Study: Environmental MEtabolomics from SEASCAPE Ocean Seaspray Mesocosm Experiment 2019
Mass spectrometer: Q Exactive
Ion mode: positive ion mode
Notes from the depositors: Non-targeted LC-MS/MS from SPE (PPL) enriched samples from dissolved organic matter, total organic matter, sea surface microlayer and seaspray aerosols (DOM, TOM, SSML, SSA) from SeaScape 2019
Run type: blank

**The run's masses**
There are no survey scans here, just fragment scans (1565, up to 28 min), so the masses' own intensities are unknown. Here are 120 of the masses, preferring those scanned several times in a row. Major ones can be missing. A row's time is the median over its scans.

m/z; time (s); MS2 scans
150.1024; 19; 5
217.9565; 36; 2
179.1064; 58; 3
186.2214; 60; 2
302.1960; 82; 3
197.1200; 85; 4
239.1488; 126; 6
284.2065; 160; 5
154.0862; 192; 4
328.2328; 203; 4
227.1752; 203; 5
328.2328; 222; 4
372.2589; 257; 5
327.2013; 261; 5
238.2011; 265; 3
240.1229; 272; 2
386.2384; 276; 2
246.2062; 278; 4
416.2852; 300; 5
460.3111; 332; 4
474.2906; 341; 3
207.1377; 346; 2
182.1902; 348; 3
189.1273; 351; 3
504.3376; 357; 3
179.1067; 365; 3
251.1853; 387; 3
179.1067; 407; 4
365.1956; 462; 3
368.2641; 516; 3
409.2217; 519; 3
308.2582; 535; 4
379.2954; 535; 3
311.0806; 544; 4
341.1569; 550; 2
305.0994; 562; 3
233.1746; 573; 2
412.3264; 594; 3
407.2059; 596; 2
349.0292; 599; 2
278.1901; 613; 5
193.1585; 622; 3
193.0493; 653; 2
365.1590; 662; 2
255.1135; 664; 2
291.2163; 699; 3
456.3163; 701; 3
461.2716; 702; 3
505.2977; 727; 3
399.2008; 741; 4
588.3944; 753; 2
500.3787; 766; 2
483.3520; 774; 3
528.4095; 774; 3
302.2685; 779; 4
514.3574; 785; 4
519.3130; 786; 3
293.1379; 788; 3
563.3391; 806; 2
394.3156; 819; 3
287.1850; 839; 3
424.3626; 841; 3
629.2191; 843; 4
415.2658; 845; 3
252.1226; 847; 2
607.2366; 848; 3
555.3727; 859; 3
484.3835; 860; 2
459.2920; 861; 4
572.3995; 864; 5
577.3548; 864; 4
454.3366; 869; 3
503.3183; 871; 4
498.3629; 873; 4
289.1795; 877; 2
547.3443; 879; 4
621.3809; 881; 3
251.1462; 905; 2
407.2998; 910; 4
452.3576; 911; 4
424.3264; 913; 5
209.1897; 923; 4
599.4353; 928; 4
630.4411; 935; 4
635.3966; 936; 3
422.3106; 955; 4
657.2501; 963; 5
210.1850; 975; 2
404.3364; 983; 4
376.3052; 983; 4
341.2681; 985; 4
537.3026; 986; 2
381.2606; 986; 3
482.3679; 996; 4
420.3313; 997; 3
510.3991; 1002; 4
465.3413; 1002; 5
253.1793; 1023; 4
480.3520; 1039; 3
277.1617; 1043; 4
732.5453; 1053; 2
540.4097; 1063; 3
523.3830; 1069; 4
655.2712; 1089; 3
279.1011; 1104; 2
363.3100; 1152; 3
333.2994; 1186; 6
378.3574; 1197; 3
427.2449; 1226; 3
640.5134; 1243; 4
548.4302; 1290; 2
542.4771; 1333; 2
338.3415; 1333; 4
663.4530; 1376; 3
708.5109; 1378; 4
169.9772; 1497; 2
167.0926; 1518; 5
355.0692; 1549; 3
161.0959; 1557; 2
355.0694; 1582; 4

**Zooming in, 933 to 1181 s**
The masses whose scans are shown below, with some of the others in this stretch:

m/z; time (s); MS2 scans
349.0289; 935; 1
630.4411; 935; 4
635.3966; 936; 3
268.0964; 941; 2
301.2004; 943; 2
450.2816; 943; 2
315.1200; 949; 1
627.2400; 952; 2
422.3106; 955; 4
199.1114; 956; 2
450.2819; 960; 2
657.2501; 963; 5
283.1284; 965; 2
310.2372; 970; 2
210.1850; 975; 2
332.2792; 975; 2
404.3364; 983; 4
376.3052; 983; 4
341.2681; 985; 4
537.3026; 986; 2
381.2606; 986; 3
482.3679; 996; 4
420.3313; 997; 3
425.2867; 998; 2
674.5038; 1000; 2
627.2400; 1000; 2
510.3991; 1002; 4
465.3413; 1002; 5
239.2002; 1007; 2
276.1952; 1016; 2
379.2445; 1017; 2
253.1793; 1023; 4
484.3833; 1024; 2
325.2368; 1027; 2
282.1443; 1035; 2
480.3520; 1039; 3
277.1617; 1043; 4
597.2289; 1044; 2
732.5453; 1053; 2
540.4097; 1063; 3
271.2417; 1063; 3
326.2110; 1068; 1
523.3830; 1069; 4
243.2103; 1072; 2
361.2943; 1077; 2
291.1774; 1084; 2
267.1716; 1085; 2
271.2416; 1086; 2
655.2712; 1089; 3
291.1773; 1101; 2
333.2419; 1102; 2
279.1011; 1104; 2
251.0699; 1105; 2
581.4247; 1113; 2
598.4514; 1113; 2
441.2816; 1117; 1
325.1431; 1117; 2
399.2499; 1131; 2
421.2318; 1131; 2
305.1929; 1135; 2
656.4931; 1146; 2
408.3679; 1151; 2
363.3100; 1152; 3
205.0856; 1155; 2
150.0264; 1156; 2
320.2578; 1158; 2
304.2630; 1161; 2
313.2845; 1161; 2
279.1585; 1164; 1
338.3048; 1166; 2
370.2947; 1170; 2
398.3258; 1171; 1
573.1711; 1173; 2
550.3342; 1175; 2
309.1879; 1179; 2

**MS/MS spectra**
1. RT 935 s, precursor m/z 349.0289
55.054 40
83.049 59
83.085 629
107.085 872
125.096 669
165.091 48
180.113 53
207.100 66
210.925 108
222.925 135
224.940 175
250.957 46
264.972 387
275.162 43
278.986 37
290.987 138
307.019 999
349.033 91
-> Losses from the precursor: C2H2O to 307.019. Candidate ion formulas, none certain: C14H14BrN4O2+, score 0.82; C17H14ClO4S+, score 0.10. Top candidate: [M+H]+ of C14H13BrN4O2. Assuming C14H14BrN4O2+: peaks explained: 307.019 C12H12BrN4O+, 290.987 C11H8BrN4O+, 264.972 C9H6BrN4O+, 165.091 C10H13O2+, 107.085 C8H11+, 83.085 C6H11+, 83.049 C5H7O+.

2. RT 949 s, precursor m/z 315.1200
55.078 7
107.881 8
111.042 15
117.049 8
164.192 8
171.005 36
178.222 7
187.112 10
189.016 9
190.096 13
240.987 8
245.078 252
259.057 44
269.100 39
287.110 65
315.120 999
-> Likely formula C16H20O5 ([M+Na]+, ion C16H20NaO5+). Likely class: Benzene and substituted derivatives.
Annotated peaks:
111.042: C4H8NaO2+
245.078: C12H14NaO4+ loss of C4H6O
259.057: C12H12NaO5+ loss of C4H8
315.120: precursor
Candidates for C16H20O5 [M+Na]+, with the chance of each:
CCCCOC(=O)c1ccccc1C(=O)OCC1(C)CO1 (in silico) 0.08
2-O-butanoyl 1-O-butyl benzene-1,2-dicarboxylate, CCCCOC(=O)c1ccccc1C(=O)OC(=O)CCC 0.07
none of these 0.85

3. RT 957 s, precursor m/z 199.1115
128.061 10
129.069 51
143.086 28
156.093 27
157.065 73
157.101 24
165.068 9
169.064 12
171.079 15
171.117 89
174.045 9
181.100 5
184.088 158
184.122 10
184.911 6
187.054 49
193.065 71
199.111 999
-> The ion is C14H15O+.
Annotated peaks:
129.069: C10H9+ loss of C4H6O
143.086: C11H11+ loss of C3H4O
156.093: C12H12+•
157.065: C11H9O+ loss of C3H6
157.101: C12H13+ loss of C2H2O
169.064: C12H9O+ loss of C2H6
171.117: C13H15+ loss of CO
184.088: C13H12O+•
199.111: precursor

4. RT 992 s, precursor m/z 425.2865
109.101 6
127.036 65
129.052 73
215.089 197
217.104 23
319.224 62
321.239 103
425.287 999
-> Likely formula C22H42O6 ([M+Na]+, ion C22H42NaO6+).
Annotated peaks:
127.036: C4H8NaO3+
129.052: C4H10NaO3+
215.089: C8H16NaO5+
217.104: C8H18NaO5+
319.224: C18H32NaO3+ loss of C4H10O3
321.239: C18H34NaO3+ loss of C4H8O3
425.287: precursor
Candidates for C22H42O6 [M+Na]+, with the chance of each:
CC(C)CC(C)(C#CC(C)(CC(C)C)OCCOCCO)OCCOCCO 0.10
none of these 0.90

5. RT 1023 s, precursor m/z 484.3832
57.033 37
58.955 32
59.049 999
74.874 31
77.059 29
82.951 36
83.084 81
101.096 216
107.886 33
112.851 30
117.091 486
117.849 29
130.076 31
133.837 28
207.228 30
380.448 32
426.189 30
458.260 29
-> Small ions: 117.091 C6H13O2+, 101.096 C6H13O+, 59.049 C3H7O+.

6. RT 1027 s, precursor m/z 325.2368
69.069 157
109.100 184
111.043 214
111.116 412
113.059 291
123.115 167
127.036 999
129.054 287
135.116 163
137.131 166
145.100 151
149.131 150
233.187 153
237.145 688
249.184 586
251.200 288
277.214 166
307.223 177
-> Small ions: 129.054 C6H9O3+, 113.059 C6H9O2+, 111.116 C8H15+, 111.043 C6H7O2+, 69.069 C5H9+.

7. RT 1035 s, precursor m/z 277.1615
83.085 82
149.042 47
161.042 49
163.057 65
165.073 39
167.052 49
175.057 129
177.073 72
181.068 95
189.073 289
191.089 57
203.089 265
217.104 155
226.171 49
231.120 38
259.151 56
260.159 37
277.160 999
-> Losses from the precursor: H2O to 259.151, C2H6O to 231.120. Candidate ion formulas, none certain: C17H25OS+, score 0.73. Assuming C17H25OS+: fragment formulas: 259.151 C17H23S+, 231.120 C15H19S+, 217.104 C14H17S+, 203.089 C13H15S+, 191.089 C12H15S+, 189.073 C12H13S+, 181.068 C10H13OS+, 177.073 C11H13S+, 175.057 C11H11S+, 167.052 C9H11OS+, 165.073 C10H13S+, 163.057 C10H11S+, 161.042 C10H9S+, 149.042 C9H9S+, 83.085 C6H11+.

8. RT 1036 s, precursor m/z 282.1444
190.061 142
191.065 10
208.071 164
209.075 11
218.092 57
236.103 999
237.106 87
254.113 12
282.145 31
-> Tentatively CCOC(=O)C(=CNc1cc(C)nn1C)C(=O)OCC (C13H19N3O4, [M+H]+).
Annotated peaks:
208.071: C9H10N3O3+ loss of C4H10O
218.092: C11H12N3O2+
236.103: C11H14N3O3+ loss of C2H6O
282.145: precursor
Candidates for C13H19N3O4 [M+H]+, with the chance of each:
CCOC(=O)C(=CNc1cc(C)nn1C)C(=O)OCC 0.52
CCOC(=O)C(=CNc1ccnn1CC)C(=O)OCC 0.06
CCOC(=O)Nc1cc(NC(=O)OCC)c(C)nc1C 0.05
none of these 0.37

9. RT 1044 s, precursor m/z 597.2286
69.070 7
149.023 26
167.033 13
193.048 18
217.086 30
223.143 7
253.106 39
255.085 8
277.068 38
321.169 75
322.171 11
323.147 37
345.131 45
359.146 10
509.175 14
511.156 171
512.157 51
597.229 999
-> Likely formula C30H38O11 ([M+Na]+, ion C30H38NaO11+). This ion alone may not settle the call.
Annotated peaks:
69.070: C5H9+
149.023: C8H5O3+
193.048: C10H9O4+
217.086: C13H13O3+
253.106: C13H17O5+
255.085: C12H15O6+
277.068: C12H14NaO6+
321.169: C18H25O5+
323.147: C17H23O6+
345.131: C17H22NaO6+
359.146: C18H24NaO6+
511.156: C25H28NaO10+ loss of C5H10O
597.229: precursor

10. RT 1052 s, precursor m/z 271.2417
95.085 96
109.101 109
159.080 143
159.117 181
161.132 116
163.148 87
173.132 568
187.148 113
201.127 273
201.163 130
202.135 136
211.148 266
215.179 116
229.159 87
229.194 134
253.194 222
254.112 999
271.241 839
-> The ion is C20H31+.

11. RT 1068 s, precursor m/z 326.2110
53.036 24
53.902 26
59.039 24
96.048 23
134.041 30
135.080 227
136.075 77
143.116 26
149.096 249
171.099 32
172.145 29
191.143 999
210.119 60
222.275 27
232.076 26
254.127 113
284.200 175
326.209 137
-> Likely formula C21H27NO2 ([M+H]+, ion C21H28NO2+). Likely class: Benzene and substituted derivatives.
Annotated peaks:
135.080: C9H11O+ loss of C12H17NO
136.075: C8H10NO+ loss of C13H18O
149.096: C10H13O+ loss of C11H15NO
191.143: C13H19O+ loss of C8H9NO
284.200: C19H26NO+ loss of C2H2O
326.209: precursor

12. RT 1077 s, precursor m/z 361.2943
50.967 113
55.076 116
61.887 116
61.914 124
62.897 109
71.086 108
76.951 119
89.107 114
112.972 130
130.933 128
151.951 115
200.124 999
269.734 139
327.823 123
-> Best ion formula, uncertain: C20H41O5+. A better scan would help confirm this.

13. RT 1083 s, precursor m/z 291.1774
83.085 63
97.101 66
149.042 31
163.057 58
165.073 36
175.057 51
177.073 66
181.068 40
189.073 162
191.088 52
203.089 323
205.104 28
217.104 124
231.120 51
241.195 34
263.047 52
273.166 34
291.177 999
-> Best ion formula, uncertain: C18H27OS+.
Annotated peaks:
83.085: C6H11+
97.101: C7H13+ loss of C11H14OS
149.042: C9H9S+ loss of C9H18O
163.057: C10H11S+ loss of C8H16O
165.073: C10H13S+ loss of C8H14O
175.057: C11H11S+ loss of C7H16O
177.073: C11H13S+ loss of C7H14O
181.068: C10H13OS+ loss of C8H14
189.073: C12H13S+ loss of C6H14O
191.088: C12H15S+ loss of C6H12O
203.089: C13H15S+ loss of C5H12O
205.104: C13H17S+ loss of C5H10O
217.104: C14H17S+ loss of C4H10O
231.120: C15H19S+ loss of C3H8O
241.195: C18H25+ loss of H2OS
273.166: C18H25S+ loss of H2O
291.177: precursor

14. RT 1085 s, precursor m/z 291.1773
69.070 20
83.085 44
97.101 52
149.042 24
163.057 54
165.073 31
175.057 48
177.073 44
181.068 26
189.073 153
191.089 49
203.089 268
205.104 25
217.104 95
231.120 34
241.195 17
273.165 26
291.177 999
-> Best ion formula, uncertain: C18H27OS+.
Annotated peaks:
69.070: C5H9+
83.085: C6H11+
97.101: C7H13+ loss of C11H14OS
149.042: C9H9S+ loss of C9H18O
163.057: C10H11S+ loss of C8H16O
165.073: C10H13S+ loss of C8H14O
175.057: C11H11S+ loss of C7H16O
177.073: C11H13S+ loss of C7H14O
181.068: C10H13OS+ loss of C8H14
189.073: C12H13S+ loss of C6H14O
191.089: C12H15S+ loss of C6H12O
203.089: C13H15S+ loss of C5H12O
205.104: C13H17S+ loss of C5H10O
217.104: C14H17S+ loss of C4H10O
231.120: C15H19S+ loss of C3H8O
241.195: C18H25+ loss of H2OS
291.177: precursor

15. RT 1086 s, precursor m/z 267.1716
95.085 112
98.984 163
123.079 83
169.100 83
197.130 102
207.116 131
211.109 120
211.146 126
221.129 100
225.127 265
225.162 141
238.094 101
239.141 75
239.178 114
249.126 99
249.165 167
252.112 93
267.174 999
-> Losses from the precursor: CO to 239.178, C2H4 to 239.141, C2H6O to 221.129, C4H8 to 211.109.

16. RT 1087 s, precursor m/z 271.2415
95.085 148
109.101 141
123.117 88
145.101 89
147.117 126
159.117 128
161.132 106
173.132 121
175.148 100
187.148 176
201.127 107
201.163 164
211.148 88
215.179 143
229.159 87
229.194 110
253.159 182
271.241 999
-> The ion is C20H31+.
Annotated peaks:
95.085: C7H11+ loss of C13H20
109.101: C8H13+ loss of C12H18
123.117: C9H15+ loss of C11H16
145.101: C11H13+ loss of C9H18
147.117: C11H15+ loss of C9H16
159.117: C12H15+ loss of C8H16
161.132: C12H17+ loss of C8H14
173.132: C13H17+ loss of C7H14
175.148: C13H19+ loss of C7H12
187.148: C14H19+ loss of C6H12
201.163: C15H21+ loss of C5H10
215.179: C16H23+ loss of C4H8
229.194: C17H25+ loss of C3H6
271.241: precursor

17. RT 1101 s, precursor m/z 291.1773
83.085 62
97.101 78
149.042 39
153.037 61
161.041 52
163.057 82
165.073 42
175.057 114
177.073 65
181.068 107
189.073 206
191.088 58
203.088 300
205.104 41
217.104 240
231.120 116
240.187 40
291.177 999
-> Best ion formula, uncertain: C18H27OS+.
Annotated peaks:
83.085: C6H11+
97.101: C7H13+ loss of C11H14OS
149.042: C9H9S+ loss of C9H18O
153.037: C8H9OS+ loss of C10H18
161.041: C10H9S+ loss of C8H18O
163.057: C10H11S+ loss of C8H16O
165.073: C10H13S+ loss of C8H14O
175.057: C11H11S+ loss of C7H16O
177.073: C11H13S+ loss of C7H14O
181.068: C10H13OS+ loss of C8H14
189.073: C12H13S+ loss of C6H14O
191.088: C12H15S+ loss of C6H12O
203.088: C13H15S+ loss of C5H12O
205.104: C13H17S+ loss of C5H10O
217.104: C14H17S+ loss of C4H10O
231.120: C15H19S+ loss of C3H8O
240.187: C18H24+•
291.177: precursor

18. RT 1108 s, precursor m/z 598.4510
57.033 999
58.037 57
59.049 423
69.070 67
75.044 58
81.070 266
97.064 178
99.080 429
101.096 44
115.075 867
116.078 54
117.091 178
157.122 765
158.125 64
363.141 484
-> Likely formula C30H60O10 ([M+NH4]+, ion C30H64NO10+). Likely class: Organooxygen compounds. A better scan would help confirm this.
Annotated peaks:
57.033: C3H5O+
59.049: C3H7O+
69.070: C5H9+
75.044: C3H7O2+
81.070: C6H9+
97.064: C6H9O+
99.080: C6H11O+
101.096: C6H13O+
115.075: C6H11O2+
117.091: C6H13O2+
157.122: C9H17O2+
Candidates for C30H60O10 [M+NH4]+, with the chance of each:
C=CCOCC(C)OCC(C)OCC(C)OCC(C)OCC(C)OCC(C)OCC(C)OCC(C)OCC(C)O (in silico) 0.14
C=CCOC(C)COC(C)COC(C)COC(C)COC(C)COC(C)COC(C)COC(C)COC(C)CO (in silico) 0.04
none of these 0.82

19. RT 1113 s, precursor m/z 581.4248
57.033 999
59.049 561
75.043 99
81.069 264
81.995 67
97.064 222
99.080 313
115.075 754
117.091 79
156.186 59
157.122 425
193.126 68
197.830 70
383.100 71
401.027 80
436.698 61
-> Comes out with scan 18, and the two masses fit one molecule, C30H60O10, as [M+NH4]+ there and [M+H]+ here. The ion is then C30H61O10+.
Annotated peaks:
57.033: C3H5O+
59.049: C3H7O+
75.043: C3H7O2+
81.069: C6H9+
97.064: C6H9O+
99.080: C6H11O+
115.075: C6H11O2+
117.091: C6H13O2+
157.122: C9H17O2+
Candidates, with the chance of each:
C=CCOCC(C)OCC(C)OCC(C)OCC(C)OCC(C)OCC(C)OCC(C)OCC(C)OCC(C)O as [M+H]+ (in silico) 0.09
PPG (10), CC(O)COC(C)COC(C)COC(C)COC(C)COC(C)COC(C)COC(C)COC(C)COC(C)CO as [M+H-H2O]+ 0.09
C=CCOC(C)COC(C)COC(C)COC(C)COC(C)COC(C)COC(C)COC(C)COC(C)CO as [M+H]+ (in silico) 0.05
C=CCOCC(C)OCC(C)OCC(C)OCC(C)O as [2M+H]+ 0.05
none of these 0.72

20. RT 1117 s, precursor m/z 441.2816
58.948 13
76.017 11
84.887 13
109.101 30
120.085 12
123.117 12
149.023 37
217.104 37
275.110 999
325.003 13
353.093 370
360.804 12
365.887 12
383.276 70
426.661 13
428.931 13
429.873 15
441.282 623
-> Best ion formula, uncertain: C22H42NaO7+. This ion alone may not settle the call.
Annotated peaks:
275.110: C10H20NaO7+ loss of C12H22
383.276: C20H40NaO5+ loss of C2H2O2
441.282: precursor

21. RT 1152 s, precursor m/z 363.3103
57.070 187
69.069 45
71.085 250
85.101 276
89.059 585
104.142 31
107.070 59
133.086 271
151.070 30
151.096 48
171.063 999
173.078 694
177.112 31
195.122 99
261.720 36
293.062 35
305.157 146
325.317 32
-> The ion is C20H43O5+.

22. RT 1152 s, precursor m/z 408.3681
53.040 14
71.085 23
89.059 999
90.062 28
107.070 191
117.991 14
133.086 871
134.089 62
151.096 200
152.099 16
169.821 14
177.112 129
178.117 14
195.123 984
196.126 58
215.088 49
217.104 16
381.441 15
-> Tentatively 2-[2-[2-(2-tetradecoxyethoxy)ethoxy]ethoxy]ethanol, CCCCCCCCCCCCCCOCCOCCOCCOCCO or a related isomer (C22H46O5, [M+NH4]+). Likely class: Organooxygen compounds.
Annotated peaks:
107.070: C4H11O3+
151.096: C6H15O4+
195.123: C8H19O5+

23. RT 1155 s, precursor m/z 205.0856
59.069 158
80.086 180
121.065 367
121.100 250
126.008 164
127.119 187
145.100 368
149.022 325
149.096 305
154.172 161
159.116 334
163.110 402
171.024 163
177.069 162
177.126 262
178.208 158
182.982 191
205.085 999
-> Likely formula C12H12O3 ([M+H]+, ion C12H13O3+).

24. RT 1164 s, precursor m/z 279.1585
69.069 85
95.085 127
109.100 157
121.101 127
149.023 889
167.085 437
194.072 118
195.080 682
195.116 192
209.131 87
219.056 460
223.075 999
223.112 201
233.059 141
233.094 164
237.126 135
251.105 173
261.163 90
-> The ion is C16H23O4+. Likely class: Benzene and substituted derivatives.
Annotated peaks:
69.069: C5H9+
95.085: C7H11+ loss of C9H12O4
109.100: C8H13+ loss of C8H10O4
121.101: C9H13+ loss of C7H10O4
149.023: C8H5O3+ loss of C8H18O
167.085: C13H11+
195.080: C14H11O+
195.116: C15H15+

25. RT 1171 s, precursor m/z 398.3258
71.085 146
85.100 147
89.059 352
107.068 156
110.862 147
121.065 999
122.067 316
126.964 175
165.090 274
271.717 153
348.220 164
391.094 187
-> Best ion formula, uncertain: C23H44NO4+.
Annotated peaks:
71.085: C5H11+
85.100: C6H13+
121.065: C8H9O+
165.090: C10H13O2+

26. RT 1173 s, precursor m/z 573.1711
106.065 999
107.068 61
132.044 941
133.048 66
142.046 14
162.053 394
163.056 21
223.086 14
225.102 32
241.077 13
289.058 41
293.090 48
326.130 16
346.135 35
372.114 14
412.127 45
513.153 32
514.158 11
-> Tentatively O=C(Nc1ccc(Cc2ccc(NC(=O)Nc3ccccc3C(F)(F)F)cc2)cc1)Nc1ccccc1C(F)(F)F (C29H22F6N4O2, [M+H]+). Likely class: Benzene and substituted derivatives.
Annotated peaks:
106.065: C7H8N+
162.053: C7H7F3N+
289.058: C15H8F3N2O+
293.090: C15H12F3N2O+
412.127: C22H17F3N3O2+ loss of C7H6F3N
Candidates for C29H22F6N4O2 [M+H]+, with the chance of each:
O=C(Nc1ccc(Cc2ccc(NC(=O)Nc3ccccc3C(F)(F)F)cc2)cc1)Nc1ccccc1C(F)(F)F 0.56
O=C(Nc1ccc(Cc2ccc(NC(=O)Nc3cccc(C(F)(F)F)c3)cc2)cc1)Nc1cccc(C(F)(F)F)c1 0.11
none of these 0.33

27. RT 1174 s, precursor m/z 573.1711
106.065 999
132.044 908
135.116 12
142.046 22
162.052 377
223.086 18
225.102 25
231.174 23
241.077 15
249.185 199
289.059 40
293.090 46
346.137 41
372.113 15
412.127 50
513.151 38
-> Tentatively O=C(Nc1ccc(Cc2ccc(NC(=O)Nc3ccccc3C(F)(F)F)cc2)cc1)Nc1ccccc1C(F)(F)F (C29H22F6N4O2, [M+H]+). Likely class: Benzene and substituted derivatives.
Annotated peaks:
106.065: C7H8N+
132.044: C8H6NO+
162.052: C7H7F3N+
293.090: C15H12F3N2O+
412.127: C22H17F3N3O2+ loss of C7H6F3N
Candidates for C29H22F6N4O2 [M+H]+, with the chance of each:
O=C(Nc1ccc(Cc2ccc(NC(=O)Nc3ccccc3C(F)(F)F)cc2)cc1)Nc1ccccc1C(F)(F)F 0.56
O=C(Nc1ccc(Cc2ccc(NC(=O)Nc3cccc(C(F)(F)F)c3)cc2)cc1)Nc1cccc(C(F)(F)F)c1 0.11
none of these 0.33

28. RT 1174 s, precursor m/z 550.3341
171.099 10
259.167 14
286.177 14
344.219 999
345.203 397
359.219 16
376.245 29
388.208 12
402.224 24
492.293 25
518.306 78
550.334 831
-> Likely formula C28H49NO8 ([M+Na]+, ion C28H49NNaO8+).
Annotated peaks:
344.219: C19H31NNaO3+
345.203: C19H30NaO4+
518.306: C27H45NNaO7+ loss of CH4O
550.334: precursor

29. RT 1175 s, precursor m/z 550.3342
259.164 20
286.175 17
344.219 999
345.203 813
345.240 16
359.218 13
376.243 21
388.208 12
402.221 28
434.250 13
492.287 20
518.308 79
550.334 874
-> Likely formula C28H49NO8 ([M+Na]+, ion C28H49NNaO8+).
Annotated peaks:
344.219: C19H31NNaO3+
345.203: C19H30NaO4+
518.308: C27H45NNaO7+ loss of CH4O
550.334: precursor

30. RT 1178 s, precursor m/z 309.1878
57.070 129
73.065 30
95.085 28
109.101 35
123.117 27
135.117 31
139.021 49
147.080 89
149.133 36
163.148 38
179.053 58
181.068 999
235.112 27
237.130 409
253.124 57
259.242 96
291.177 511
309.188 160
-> Best ion formula, uncertain: C18H29O2S+.
Annotated peaks:
57.070: C4H9+
139.021: C7H7OS+ loss of C11H22O
147.080: C10H11O+ loss of C8H18OS
179.053: C10H11OS+ loss of C8H18O
181.068: C10H13OS+ loss of C8H16O
237.130: C14H21OS+ loss of C4H8O
253.124: C14H21O2S+ loss of C4H8
291.177: C18H27OS+ loss of H2O
309.188: precursor

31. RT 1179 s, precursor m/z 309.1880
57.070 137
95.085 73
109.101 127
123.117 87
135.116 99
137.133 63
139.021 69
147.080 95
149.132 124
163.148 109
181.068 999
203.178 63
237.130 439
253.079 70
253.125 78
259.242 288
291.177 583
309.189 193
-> Best ion formula, uncertain: C18H29O2S+.
Annotated peaks:
57.070: C4H9+
95.085: C7H11+
109.101: C8H13+
123.117: C9H15+ loss of C9H14O2S
135.116: C10H15+ loss of C8H14O2S
137.133: C10H17+ loss of C8H12O2S
139.021: C7H7OS+ loss of C11H22O
147.080: C10H11O+ loss of C8H18OS
149.132: C11H17+ loss of C7H12O2S
163.148: C12H19+ loss of C6H10O2S
181.068: C10H13OS+ loss of C8H16O
203.178: C15H23+ loss of C3H6O2S
237.130: C14H21OS+ loss of C4H8O
253.125: C14H21O2S+ loss of C4H8
291.177: C18H27OS+ loss of H2O
309.189: precursor

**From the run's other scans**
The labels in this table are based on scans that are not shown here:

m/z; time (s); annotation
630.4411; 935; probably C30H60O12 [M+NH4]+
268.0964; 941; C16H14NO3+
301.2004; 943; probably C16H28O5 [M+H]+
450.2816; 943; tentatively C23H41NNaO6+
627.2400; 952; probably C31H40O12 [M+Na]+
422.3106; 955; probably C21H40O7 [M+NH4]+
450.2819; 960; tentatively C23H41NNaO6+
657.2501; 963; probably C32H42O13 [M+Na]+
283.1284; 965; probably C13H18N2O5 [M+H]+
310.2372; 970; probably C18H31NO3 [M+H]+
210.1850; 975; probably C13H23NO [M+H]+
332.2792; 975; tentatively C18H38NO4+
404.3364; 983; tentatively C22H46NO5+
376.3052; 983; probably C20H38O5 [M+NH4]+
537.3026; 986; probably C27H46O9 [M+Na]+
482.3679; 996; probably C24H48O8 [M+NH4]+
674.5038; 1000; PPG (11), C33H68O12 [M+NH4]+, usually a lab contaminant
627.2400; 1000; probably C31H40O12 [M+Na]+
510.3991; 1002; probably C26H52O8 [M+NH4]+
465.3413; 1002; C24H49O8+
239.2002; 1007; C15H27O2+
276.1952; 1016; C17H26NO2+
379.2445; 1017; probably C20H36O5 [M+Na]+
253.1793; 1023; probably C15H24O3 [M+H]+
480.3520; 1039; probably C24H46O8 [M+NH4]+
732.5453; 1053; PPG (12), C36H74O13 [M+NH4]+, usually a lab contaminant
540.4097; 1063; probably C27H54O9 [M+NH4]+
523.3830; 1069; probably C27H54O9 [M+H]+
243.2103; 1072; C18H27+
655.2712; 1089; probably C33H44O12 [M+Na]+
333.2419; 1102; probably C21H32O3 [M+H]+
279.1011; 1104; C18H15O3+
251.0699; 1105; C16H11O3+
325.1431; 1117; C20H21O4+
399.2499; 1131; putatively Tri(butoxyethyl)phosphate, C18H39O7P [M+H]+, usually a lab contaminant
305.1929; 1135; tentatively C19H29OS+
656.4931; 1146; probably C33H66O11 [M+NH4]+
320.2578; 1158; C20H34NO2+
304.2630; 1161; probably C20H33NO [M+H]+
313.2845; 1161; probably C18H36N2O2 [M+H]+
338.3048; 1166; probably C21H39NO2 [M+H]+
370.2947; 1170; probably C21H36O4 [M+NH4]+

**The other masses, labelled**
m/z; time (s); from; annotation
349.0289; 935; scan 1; unassigned
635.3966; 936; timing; probably [M+Na]+ of the molecule that gives 630.4411 (C30H60O12)
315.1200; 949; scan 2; probably C16H20O5 [M+Na]+
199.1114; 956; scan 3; C14H15O+
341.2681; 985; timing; probably [M+H-H2O]+ of the molecule that gives 376.3052 (C20H38O5)
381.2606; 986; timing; probably [M+Na]+ of the molecule that gives 376.3052 (C20H38O5)
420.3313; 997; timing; probably [M+NH4]+ of the molecule that gives 425.2867 (C22H42O6)
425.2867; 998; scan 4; probably C22H42O6 [M+Na]+
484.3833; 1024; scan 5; unassigned
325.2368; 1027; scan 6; unassigned
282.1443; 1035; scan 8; tentatively CCOC(=O)C(=CNc1cc(C)nn1C)C(=O)OCC, C13H19N3O4 [M+H]+
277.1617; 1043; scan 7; unassigned
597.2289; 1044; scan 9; probably C30H38O11 [M+Na]+
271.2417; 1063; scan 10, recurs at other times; probably C20H31+ (perhaps background, or a peak's tail)
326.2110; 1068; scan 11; probably C21H27NO2 [M+H]+
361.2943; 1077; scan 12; tentatively C20H41O5+
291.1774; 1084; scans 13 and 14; tentatively C18H27OS+
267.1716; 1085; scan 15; unassigned
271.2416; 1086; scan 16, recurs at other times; C20H31+ (perhaps background, or a peak's tail)
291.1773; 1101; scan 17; tentatively C18H27OS+
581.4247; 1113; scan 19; probably C30H60O10 [M+H]+
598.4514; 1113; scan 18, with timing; probably [M+NH4]+ of the molecule that gives 581.4247 (C30H60O10)
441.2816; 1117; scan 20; tentatively C22H42NaO7+
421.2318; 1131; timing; probably [M+Na]+ of the molecule that gives 399.2499 (putatively Tri(butoxyethyl)phosphate), usually a lab contaminant
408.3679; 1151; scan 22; tentatively 2-[2-[2-(2-tetradecoxyethoxy)ethoxy]ethoxy]ethanol or an isomer, C22H46O5 [M+NH4]+, usually a lab contaminant
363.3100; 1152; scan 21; probably C20H43O5+
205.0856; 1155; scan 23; probably C12H12O3 [M+H]+
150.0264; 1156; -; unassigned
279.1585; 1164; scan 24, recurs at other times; C16H23O4+ (perhaps background, or a peak's tail)
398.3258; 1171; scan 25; tentatively C23H44NO4+
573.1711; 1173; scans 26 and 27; tentatively O=C(Nc1ccc(Cc2ccc(NC(=O)Nc3ccccc3C(F)(F)F)cc2)cc1)Nc1ccccc1C(F)(F)F, C29H22F6N4O2 [M+H]+
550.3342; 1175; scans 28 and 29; probably C28H49NO8 [M+Na]+
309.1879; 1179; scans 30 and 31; tentatively C18H29O2S+

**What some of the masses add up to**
- At 935 s, 2 masses probably come from one molecule, C30H60O12: 630.4411 [M+NH4]+ and 635.3966 [M+Na]+.
- At 983 s, 3 masses probably come from one molecule, C20H38O5: 376.3052 [M+NH4]+, 381.2606 [M+Na]+ and 341.2681 [M+H-H2O]+.
- At 998 s, 2 masses probably come from one molecule, C22H42O6: 425.2867 [M+Na]+ and 420.3313 [M+NH4]+.
- At 1113 s, 2 masses probably come from one molecule, C30H60O10: 581.4247 [M+H]+ and 598.4514 [M+NH4]+.
- At 1131 s, 2 masses probably come from one molecule, putatively Tri(butoxyethyl)phosphate (C18H39O7P), usually a lab contaminant: 399.2499 [M+H]+ and 421.2318 [M+Na]+.